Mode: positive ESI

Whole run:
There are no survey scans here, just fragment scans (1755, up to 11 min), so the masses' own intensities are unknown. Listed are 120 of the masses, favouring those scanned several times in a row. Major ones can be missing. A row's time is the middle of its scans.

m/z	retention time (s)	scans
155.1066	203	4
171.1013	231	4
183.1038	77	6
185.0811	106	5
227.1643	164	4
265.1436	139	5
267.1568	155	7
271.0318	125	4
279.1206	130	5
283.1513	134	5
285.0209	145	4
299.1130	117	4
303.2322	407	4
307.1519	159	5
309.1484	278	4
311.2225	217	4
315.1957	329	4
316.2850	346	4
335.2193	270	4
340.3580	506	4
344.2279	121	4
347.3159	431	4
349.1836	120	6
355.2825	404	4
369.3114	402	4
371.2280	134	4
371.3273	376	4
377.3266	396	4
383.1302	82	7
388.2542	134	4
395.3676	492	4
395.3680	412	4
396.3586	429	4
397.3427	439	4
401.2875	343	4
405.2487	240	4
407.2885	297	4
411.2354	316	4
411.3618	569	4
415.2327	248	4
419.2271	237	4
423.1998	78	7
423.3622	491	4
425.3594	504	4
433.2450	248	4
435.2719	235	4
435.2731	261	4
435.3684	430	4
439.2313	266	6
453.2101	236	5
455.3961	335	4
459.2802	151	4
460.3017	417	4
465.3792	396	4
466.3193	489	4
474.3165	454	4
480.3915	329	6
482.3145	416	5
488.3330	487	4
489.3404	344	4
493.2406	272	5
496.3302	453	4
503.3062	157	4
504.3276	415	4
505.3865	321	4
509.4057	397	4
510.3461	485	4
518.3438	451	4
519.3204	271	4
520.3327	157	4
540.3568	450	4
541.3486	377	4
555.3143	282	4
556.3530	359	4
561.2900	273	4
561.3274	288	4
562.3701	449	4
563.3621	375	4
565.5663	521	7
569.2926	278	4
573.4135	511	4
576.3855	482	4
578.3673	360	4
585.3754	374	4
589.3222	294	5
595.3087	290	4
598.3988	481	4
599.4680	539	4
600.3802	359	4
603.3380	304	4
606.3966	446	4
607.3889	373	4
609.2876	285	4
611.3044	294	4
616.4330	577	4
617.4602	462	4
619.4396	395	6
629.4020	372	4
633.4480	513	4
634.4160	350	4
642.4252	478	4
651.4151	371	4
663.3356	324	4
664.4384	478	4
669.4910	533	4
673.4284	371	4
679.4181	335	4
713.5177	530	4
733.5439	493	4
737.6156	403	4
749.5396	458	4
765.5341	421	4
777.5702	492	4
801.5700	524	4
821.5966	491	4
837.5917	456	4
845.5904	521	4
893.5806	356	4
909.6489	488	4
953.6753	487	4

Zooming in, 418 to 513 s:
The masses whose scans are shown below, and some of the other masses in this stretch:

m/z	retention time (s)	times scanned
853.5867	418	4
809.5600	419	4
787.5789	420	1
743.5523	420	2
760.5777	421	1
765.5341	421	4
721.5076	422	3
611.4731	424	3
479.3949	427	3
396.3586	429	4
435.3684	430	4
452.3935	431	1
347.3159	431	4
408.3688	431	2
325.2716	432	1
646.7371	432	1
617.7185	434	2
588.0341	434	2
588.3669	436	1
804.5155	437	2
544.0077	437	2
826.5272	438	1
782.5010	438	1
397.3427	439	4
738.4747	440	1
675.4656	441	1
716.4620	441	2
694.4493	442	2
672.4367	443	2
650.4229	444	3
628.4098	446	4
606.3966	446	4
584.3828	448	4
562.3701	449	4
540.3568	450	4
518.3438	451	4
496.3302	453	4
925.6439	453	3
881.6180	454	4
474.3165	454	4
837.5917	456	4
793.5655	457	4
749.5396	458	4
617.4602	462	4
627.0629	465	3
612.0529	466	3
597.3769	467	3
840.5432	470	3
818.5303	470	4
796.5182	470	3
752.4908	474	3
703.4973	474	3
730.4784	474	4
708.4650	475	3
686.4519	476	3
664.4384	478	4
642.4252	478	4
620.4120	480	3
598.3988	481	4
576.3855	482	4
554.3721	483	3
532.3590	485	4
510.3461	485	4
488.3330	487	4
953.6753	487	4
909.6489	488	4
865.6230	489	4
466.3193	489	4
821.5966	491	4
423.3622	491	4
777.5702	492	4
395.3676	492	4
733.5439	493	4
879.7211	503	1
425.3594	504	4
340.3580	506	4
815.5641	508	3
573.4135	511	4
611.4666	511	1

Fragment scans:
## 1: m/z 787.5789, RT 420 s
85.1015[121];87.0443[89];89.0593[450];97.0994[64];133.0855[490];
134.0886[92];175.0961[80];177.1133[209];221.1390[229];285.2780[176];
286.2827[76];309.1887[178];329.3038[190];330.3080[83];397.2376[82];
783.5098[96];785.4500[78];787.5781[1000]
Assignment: Likely formula C40H82O14 ([M+H]+, ion C40H83O14+). Estimated probability 0.78. Class: Organooxygen compounds.
Chance of each structure for C40H82O14 [M+H]+:
CCCCCCCCCCCCCCOCCOCCOCCOCCOCCOCCOCCOCCOCCOCCOCCOCCOCCO 0.35
not listed 0.65
Assigned peaks:
85.1015: C6H13+
87.0443: C4H7O2+
89.0593: C4H9O2+
133.0855: C6H13O3+
175.0961: C8H15O4+
221.1390: C10H21O5+
285.2780: C18H37O2+
329.3038: C20H41O3+
397.2376: C25H33O4+
787.5781: C40H83O14+ (precursor)

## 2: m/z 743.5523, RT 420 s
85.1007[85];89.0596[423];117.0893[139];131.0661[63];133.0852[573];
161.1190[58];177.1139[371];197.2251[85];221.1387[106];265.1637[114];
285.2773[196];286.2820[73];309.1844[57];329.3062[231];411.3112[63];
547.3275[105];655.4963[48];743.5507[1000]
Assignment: Likely formula C38H78O13 ([M+H]+, ion C38H79O13+). Estimated probability 0.80. Class: Organooxygen compounds.
Chance of each structure for C38H78O13 [M+H]+:
CCCCCCCCCCCCCCOCCOCCOCCOCCOCCOCCOCCOCCOCCOCCOCCOCCO 0.46
not listed 0.54
Assigned peaks:
85.1007: C6H13+
89.0596: C4H9O2+
133.0852: C6H13O3+
197.2251: C14H29+
221.1387: C10H21O5+
265.1637: C12H25O6+
285.2773: C18H37O2+
309.1844: C21H25O2+
655.4963: C34H71O11+ (C4H8O2 lost)
743.5507: C38H79O13+ (precursor)

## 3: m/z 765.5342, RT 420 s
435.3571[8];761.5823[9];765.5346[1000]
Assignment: Comes out with scan 2, and together they fit one molecule, C38H78O13, as [M+H]+ there and [M+Na]+ here. That would make the ion C38H78NaO13+.

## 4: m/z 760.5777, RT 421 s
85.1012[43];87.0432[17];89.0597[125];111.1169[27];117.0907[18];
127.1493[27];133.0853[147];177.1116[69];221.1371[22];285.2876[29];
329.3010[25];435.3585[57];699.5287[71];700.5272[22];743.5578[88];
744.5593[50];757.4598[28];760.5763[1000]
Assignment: Elutes with scan 2, and together they fit one molecule, C38H78O13, as [M+H]+ there and [M+NH4]+ here. That would make the ion C38H82NO13+.
Chance of each structure for C38H78O13 [M+NH4]+:
CCCCCCCCCCCCCCOCCOCCOCCOCCOCCOCCOCCOCCOCCOCCOCCOCCO 0.14
not listed 0.86
Assigned peaks:
85.1012: C6H13+
87.0432: C4H7O2+
89.0597: C4H9O2+
111.1169: C8H15+
117.0907: C6H13O2+
133.0853: C6H13O3+
177.1116: C8H17O4+
221.1371: C10H21O5+
760.5763: C38H82NO13+ (precursor)

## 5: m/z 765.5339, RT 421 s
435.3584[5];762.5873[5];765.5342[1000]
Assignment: Elutes with scan 2, and together they fit one molecule, C38H78O13, as [M+H]+ there and [M+Na]+ here. So this ion is probably C38H78NaO13+.

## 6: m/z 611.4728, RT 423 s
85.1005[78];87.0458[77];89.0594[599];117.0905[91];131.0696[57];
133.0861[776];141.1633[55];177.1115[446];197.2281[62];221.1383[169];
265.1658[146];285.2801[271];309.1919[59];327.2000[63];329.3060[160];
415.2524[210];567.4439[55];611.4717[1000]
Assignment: [M+H]+ of C32H66O10; probably CCCCCCCCCCCCCCOCCOCCOCCOCCOCCOCCOCCOCCOCCO or a near isomer. Estimated probability 0.72. Class: Organooxygen compounds.
Assigned peaks:
85.1005: C6H13+
89.0594: C4H9O2+
117.0905: C6H13O2+
131.0696: C6H11O3+
133.0861: C6H13O3+
141.1633: C10H21+
177.1115: C8H17O4+
221.1383: C10H21O5+
327.2000: C14H31O8+
415.2524: C18H39O10+
567.4439: C30H63O9+ (C2H4O lost)
611.4717: C32H67O10+ (precursor)

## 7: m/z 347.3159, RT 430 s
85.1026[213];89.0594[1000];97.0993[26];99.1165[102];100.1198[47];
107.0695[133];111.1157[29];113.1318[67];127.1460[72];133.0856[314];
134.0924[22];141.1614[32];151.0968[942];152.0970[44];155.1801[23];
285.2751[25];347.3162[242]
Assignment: [M+H]+ of C20H42O4; probably 2-[2-(2-tetradecoxyethoxy)ethoxy]ethanol, CCCCCCCCCCCCCCOCCOCCOCCO or a near isomer. Estimated probability 0.72. Class: Organooxygen compounds.
Assigned peaks:
99.1165: C7H15+
107.0695: C4H11O3+
113.1318: C8H17+
151.0968: C6H15O4+
347.3162: C20H43O4+ (precursor)

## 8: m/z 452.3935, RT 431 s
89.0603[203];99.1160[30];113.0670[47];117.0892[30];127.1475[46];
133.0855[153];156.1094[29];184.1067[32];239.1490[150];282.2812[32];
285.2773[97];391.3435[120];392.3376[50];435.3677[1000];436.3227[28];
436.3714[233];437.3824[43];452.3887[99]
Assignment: Tentative composition C24H54NO6+. A better scan would help confirm this. Estimated probability 0.72.
Chance of each structure for C24H50O6 [M+NH4]+:
CCCCCCCCCCCCCCOCCOCCOCCOCCOCCO 0.25
not listed 0.75
Assigned peaks:
127.1475: C9H19+
239.1490: C10H23O6+
392.3376: C21H46NO5+ (C3H8O lost)
435.3677: C24H51O6+ (NH3 lost)
452.3887: C24H54NO6+ (precursor)

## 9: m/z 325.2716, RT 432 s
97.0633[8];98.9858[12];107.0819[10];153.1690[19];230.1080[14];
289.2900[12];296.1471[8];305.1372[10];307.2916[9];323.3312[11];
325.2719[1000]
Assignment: The ion is C18H38NaO3+. This ion alone may not settle the call.

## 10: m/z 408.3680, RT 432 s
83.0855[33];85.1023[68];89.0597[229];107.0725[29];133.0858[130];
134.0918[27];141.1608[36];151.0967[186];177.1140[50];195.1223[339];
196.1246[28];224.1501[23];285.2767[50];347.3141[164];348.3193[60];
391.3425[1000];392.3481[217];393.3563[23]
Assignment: [M+NH4]+ of C22H46O5; a weak lead is 2-[2-[2-(2-tetradecoxyethoxy)ethoxy]ethoxy]ethanol, CCCCCCCCCCCCCCOCCOCCOCCOCCO or something close to it. Estimated probability 0.61. Class: Organooxygen compounds.
Assigned peaks:
151.0967: C6H15O4+
195.1223: C8H19O5+
347.3141: C20H43O4+ (C2H7NO lost)
391.3425: C22H47O5+ (NH3 lost)

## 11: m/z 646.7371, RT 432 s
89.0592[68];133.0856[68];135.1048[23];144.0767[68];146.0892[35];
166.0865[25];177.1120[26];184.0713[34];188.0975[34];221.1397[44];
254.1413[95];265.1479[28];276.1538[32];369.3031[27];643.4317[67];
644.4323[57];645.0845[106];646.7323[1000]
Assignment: Small ions: 166.0865 C9H12NO2+, 144.0767 C5H10N3O2+, 133.0856 C6H13O3+, 89.0592 C4H9O2+. Possible markers: 133.0856 (polyethylene glycol unit), 89.0592 (polyethylene glycol unit).

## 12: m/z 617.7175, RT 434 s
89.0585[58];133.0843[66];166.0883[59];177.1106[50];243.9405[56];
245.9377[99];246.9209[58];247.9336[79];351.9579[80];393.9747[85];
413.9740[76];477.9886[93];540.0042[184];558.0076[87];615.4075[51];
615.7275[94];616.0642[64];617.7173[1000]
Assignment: Likely inorganic or metal-containing ion. Estimated probability 0.80.

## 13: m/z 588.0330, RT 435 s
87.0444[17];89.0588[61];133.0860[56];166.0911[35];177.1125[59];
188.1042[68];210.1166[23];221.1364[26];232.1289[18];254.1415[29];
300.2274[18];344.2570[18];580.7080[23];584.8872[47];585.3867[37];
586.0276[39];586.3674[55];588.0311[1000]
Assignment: Small ions: 133.0860 C6H13O3+, 89.0588 C4H9O2+, 87.0444 C4H7O2+. Possible markers: 133.0860 (polyethylene glycol unit), 89.0588 (polyethylene glycol unit).

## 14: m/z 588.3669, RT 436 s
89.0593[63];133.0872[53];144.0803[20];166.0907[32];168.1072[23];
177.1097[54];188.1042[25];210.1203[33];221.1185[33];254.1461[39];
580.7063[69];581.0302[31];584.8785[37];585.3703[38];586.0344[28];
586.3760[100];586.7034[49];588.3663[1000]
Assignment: Small ions: 144.0803 C10H10N+, 89.0593 C4H9O2+. Possible markers: 89.0593 (polyethylene glycol unit).

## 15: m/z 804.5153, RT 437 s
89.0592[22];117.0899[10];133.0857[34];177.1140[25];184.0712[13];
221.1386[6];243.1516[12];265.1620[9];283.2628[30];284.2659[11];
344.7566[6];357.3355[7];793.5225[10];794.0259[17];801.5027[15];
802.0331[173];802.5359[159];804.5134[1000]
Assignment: Small ions: 133.0857 C6H13O3+, 89.0592 C4H9O2+. Possible markers: 133.0857 (polyethylene glycol unit).

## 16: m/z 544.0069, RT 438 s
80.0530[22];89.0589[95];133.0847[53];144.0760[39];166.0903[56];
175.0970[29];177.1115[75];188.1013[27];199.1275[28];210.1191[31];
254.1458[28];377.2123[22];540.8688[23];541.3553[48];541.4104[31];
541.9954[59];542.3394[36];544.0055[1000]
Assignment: Small ions: 144.0760 C5H10N3O2+, 89.0589 C4H9O2+. Possible markers: 89.0589 (polyethylene glycol unit).

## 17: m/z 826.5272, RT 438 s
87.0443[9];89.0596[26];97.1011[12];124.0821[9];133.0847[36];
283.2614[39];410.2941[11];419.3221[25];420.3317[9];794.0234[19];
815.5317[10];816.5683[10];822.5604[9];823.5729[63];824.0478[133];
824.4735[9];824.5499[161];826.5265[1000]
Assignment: Small ions: 97.1011 C7H13+, 89.0596 C4H9O2+, 87.0443 C4H7O2+. Possible markers: 89.0596 (polyethylene glycol unit).

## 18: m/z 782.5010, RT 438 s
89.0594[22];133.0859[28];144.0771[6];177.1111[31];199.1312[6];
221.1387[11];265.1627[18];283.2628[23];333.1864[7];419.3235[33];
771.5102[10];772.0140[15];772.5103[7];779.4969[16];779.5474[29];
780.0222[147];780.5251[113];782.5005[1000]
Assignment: Small ions: 133.0859 C6H13O3+, 89.0594 C4H9O2+. Possible markers: 133.0859 (polyethylene glycol unit).

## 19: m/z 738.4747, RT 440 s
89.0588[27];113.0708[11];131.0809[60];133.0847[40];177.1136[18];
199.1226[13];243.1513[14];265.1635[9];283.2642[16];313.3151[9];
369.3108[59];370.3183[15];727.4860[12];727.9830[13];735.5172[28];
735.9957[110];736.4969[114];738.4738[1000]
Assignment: Small ions: 131.0809 C5H11N2O2+, 113.0708 C5H9N2O+, 89.0588 C4H9O2+. Possible markers: 89.0588 (polyethylene glycol unit).

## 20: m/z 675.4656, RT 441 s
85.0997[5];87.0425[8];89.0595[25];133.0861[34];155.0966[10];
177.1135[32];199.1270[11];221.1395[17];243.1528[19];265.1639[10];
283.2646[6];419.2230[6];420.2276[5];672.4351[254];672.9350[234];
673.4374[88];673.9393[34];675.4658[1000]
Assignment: Tentative composition C34H68NaO11+.

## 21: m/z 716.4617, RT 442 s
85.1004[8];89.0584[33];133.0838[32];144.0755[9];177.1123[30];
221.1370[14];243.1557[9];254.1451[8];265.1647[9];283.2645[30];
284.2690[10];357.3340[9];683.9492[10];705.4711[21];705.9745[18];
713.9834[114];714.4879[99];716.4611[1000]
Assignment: Tentative composition C34H70NO12S+. A better scan would help confirm this.

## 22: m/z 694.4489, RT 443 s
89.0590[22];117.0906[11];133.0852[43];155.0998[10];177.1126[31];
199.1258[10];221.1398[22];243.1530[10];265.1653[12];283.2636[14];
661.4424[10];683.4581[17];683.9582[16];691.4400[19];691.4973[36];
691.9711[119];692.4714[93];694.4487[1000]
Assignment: Small ions: 89.0590 C4H9O2+. Possible markers: 89.0590 (polyethylene glycol unit).

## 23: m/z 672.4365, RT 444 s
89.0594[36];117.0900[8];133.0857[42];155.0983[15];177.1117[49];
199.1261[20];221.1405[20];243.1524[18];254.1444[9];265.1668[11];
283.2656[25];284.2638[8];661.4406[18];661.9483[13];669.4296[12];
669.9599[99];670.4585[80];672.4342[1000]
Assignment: Small ions: 133.0857 C6H13O3+, 89.0594 C4H9O2+. Possible markers: 133.0857 (polyethylene glycol unit), 89.0594 (polyethylene glycol unit).

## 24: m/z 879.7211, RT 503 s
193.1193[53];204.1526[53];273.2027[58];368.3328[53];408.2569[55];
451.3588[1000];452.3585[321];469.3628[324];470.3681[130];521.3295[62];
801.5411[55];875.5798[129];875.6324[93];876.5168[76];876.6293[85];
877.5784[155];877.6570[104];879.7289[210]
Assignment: Tentative composition C58H96NaO4+. A better scan would help confirm this.

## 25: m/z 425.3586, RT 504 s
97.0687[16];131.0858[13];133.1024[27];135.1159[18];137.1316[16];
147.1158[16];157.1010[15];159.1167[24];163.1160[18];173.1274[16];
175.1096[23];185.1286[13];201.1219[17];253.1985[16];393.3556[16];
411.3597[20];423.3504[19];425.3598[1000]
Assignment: Tentative composition C24H50NaO4+. This ion alone may not settle the call.

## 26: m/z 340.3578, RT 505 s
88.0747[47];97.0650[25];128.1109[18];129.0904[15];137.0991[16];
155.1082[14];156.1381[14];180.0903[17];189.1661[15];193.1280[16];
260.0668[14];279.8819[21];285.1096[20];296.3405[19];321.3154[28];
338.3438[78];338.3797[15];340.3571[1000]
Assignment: The ion is C22H46NO+. A better scan would help confirm this.

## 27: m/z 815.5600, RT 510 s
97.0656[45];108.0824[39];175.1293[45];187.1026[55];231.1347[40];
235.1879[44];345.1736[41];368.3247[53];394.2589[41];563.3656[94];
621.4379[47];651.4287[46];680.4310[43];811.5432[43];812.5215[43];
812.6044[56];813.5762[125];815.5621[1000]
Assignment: Tentative composition C42H82NNaO10P+. What was isolated is the M+1 isotope of that ion.

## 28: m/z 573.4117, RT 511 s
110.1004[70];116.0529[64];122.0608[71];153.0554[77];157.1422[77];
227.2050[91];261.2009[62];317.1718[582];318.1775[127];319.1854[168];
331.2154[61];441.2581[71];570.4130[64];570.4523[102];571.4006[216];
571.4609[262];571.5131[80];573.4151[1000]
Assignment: Tentative composition C35H57O6+. A better scan would help confirm this.

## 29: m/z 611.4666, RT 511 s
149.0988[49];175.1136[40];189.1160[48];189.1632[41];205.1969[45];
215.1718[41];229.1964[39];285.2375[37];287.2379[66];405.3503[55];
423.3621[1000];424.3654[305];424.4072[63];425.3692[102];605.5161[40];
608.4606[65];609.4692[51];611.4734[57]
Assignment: Likely formula C39H62O5 ([M+H]+, ion C39H63O5+). A better scan would help confirm this. Estimated probability 0.81.
Assigned peaks:
189.1632: C14H21+
405.3503: C30H45+
423.3621: C30H47O+

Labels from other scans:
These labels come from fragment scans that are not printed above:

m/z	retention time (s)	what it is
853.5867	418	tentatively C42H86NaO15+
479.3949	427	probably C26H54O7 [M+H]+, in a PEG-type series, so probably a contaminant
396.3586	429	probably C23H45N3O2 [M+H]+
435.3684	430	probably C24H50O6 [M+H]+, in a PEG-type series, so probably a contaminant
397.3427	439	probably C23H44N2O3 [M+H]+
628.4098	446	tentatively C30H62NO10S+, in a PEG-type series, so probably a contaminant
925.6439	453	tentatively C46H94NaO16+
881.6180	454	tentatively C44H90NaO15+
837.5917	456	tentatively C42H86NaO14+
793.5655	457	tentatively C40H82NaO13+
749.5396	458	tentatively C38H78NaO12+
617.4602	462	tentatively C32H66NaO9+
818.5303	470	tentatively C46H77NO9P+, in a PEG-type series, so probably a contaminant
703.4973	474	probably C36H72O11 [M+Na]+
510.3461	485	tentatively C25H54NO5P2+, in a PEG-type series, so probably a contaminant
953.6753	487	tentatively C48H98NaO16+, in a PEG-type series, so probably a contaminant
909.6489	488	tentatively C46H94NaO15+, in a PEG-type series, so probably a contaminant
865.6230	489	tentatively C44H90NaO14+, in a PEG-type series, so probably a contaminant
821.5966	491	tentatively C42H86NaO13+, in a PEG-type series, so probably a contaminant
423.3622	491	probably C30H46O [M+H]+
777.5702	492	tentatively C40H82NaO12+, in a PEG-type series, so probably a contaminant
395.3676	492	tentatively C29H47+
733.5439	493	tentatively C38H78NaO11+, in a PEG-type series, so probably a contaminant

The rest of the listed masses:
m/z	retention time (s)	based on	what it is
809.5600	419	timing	probably [M+Na]+ of the molecule that gives 787.5789 (C40H82O14), in a PEG-type series, so probably a contaminant
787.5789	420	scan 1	probably C40H82O14 [M+H]+, in a PEG-type series, so probably a contaminant
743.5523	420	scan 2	probably C38H78O13 [M+H]+, in a PEG-type series, so probably a contaminant
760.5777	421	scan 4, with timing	probably [M+NH4]+ of the molecule that gives 743.5523 (C38H78O13), in a PEG-type series, so probably a contaminant
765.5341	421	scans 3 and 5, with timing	probably [M+Na]+ of the molecule that gives 743.5523 (C38H78O13), in a PEG-type series, so probably a contaminant
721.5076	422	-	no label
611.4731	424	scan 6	likely CCCCCCCCCCCCCCOCCOCCOCCOCCOCCOCCOCCOCCOCCO or an isomer, C32H66O10 [M+H]+, usually a lab contaminant
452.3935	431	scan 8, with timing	probably [M+NH4]+ of the molecule that gives 435.3684 (C24H50O6), in a PEG-type series, so probably a contaminant
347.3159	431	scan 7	likely 2-[2-(2-tetradecoxyethoxy)ethoxy]ethanol or an isomer, C20H42O4 [M+H]+, usually a lab contaminant
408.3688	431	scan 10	tentatively 2-[2-[2-(2-tetradecoxyethoxy)ethoxy]ethoxy]ethanol or an isomer, C22H46O5 [M+NH4]+, usually a lab contaminant
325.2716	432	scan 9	probably C18H38NaO3+
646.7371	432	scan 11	no label
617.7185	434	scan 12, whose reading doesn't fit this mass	no label
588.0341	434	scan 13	no label
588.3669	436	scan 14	no label
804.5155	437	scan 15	no label
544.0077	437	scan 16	no label
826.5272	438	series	likely a PEG-type polymer or detergent, one of a series 44.026 Da apart in neutral mass
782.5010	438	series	likely a PEG-type polymer or detergent, one of a series 44.026 Da apart in neutral mass
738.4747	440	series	likely a PEG-type polymer or detergent, one of a series 44.026 Da apart in neutral mass
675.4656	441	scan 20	tentatively C34H68NaO11+
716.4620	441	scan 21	tentatively C34H70NO12S+, in a PEG-type series, so probably a contaminant
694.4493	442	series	likely a PEG-type polymer or detergent, one of a series 44.026 Da apart in neutral mass
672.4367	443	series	likely a PEG-type polymer or detergent, one of a series 44.026 Da apart in neutral mass
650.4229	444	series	likely a PEG-type polymer or detergent, one of a series 44.026 Da apart in neutral mass
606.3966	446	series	likely a PEG-type polymer or detergent, one of a series 44.026 Da apart in neutral mass
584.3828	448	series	likely a PEG-type polymer or detergent, one of a series 44.026 Da apart in neutral mass
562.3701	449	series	likely a PEG-type polymer or detergent, one of a series 44.026 Da apart in neutral mass
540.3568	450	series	likely a PEG-type polymer or detergent, one of a series 44.026 Da apart in neutral mass
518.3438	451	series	likely a PEG-type polymer or detergent, one of a series 44.026 Da apart in neutral mass
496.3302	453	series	likely a PEG-type polymer or detergent, one of a series 44.026 Da apart in neutral mass
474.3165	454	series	likely a PEG-type polymer or detergent, one of a series 44.026 Da apart in neutral mass
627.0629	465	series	likely a PEG-type polymer or detergent, one of a series 44.026 Da apart in neutral mass
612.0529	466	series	likely a PEG-type polymer or detergent, one of a series 44.026 Da apart in neutral mass
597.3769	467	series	likely a PEG-type polymer or detergent, one of a series 44.026 Da apart in neutral mass
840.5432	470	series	likely a PEG-type polymer or detergent, one of a series 44.026 Da apart in neutral mass
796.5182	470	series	likely a PEG-type polymer or detergent, one of a series 44.026 Da apart in neutral mass
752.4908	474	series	likely a PEG-type polymer or detergent, one of a series 44.026 Da apart in neutral mass
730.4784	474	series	likely a PEG-type polymer or detergent, one of a series 44.026 Da apart in neutral mass
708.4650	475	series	likely a PEG-type polymer or detergent, one of a series 44.026 Da apart in neutral mass
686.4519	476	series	likely a PEG-type polymer or detergent, one of a series 44.026 Da apart in neutral mass
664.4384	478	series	likely a PEG-type polymer or detergent, one of a series 44.026 Da apart in neutral mass
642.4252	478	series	likely a PEG-type polymer or detergent, one of a series 44.026 Da apart in neutral mass
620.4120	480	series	likely a PEG-type polymer or detergent, one of a series 44.026 Da apart in neutral mass
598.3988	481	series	likely a PEG-type polymer or detergent, one of a series 44.026 Da apart in neutral mass
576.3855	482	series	likely a PEG-type polymer or detergent, one of a series 44.026 Da apart in neutral mass
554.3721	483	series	likely a PEG-type polymer or detergent, one of a series 44.026 Da apart in neutral mass
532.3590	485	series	likely a PEG-type polymer or detergent, one of a series 44.026 Da apart in neutral mass
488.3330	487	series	likely a PEG-type polymer or detergent, one of a series 44.026 Da apart in neutral mass
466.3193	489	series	likely a PEG-type polymer or detergent, one of a series 44.026 Da apart in neutral mass
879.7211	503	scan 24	tentatively C58H96NaO4+
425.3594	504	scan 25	tentatively C24H50NaO4+
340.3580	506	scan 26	probably C22H46NO+
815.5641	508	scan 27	perhaps an isotope peak of C42H82NNaO10P+
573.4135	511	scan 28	tentatively C35H57O6+
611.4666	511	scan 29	probably C39H62O5 [M+H]+

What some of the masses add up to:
- At 420 s, 2 masses probably come from one molecule, C40H82O14, in a PEG-type series, so probably a contaminant: 787.5789 [M+H]+ and 809.5600 [M+Na]+.
- At 420 s, 3 masses probably come from one molecule, C38H78O13, in a PEG-type series, so probably a contaminant: 743.5523 [M+H]+, 765.5341 [M+Na]+ and 760.5777 [M+NH4]+.
- At 430 s, 2 masses probably come from one molecule, C24H50O6, in a PEG-type series, so probably a contaminant: 435.3684 [M+H]+ and 452.3935 [M+NH4]+.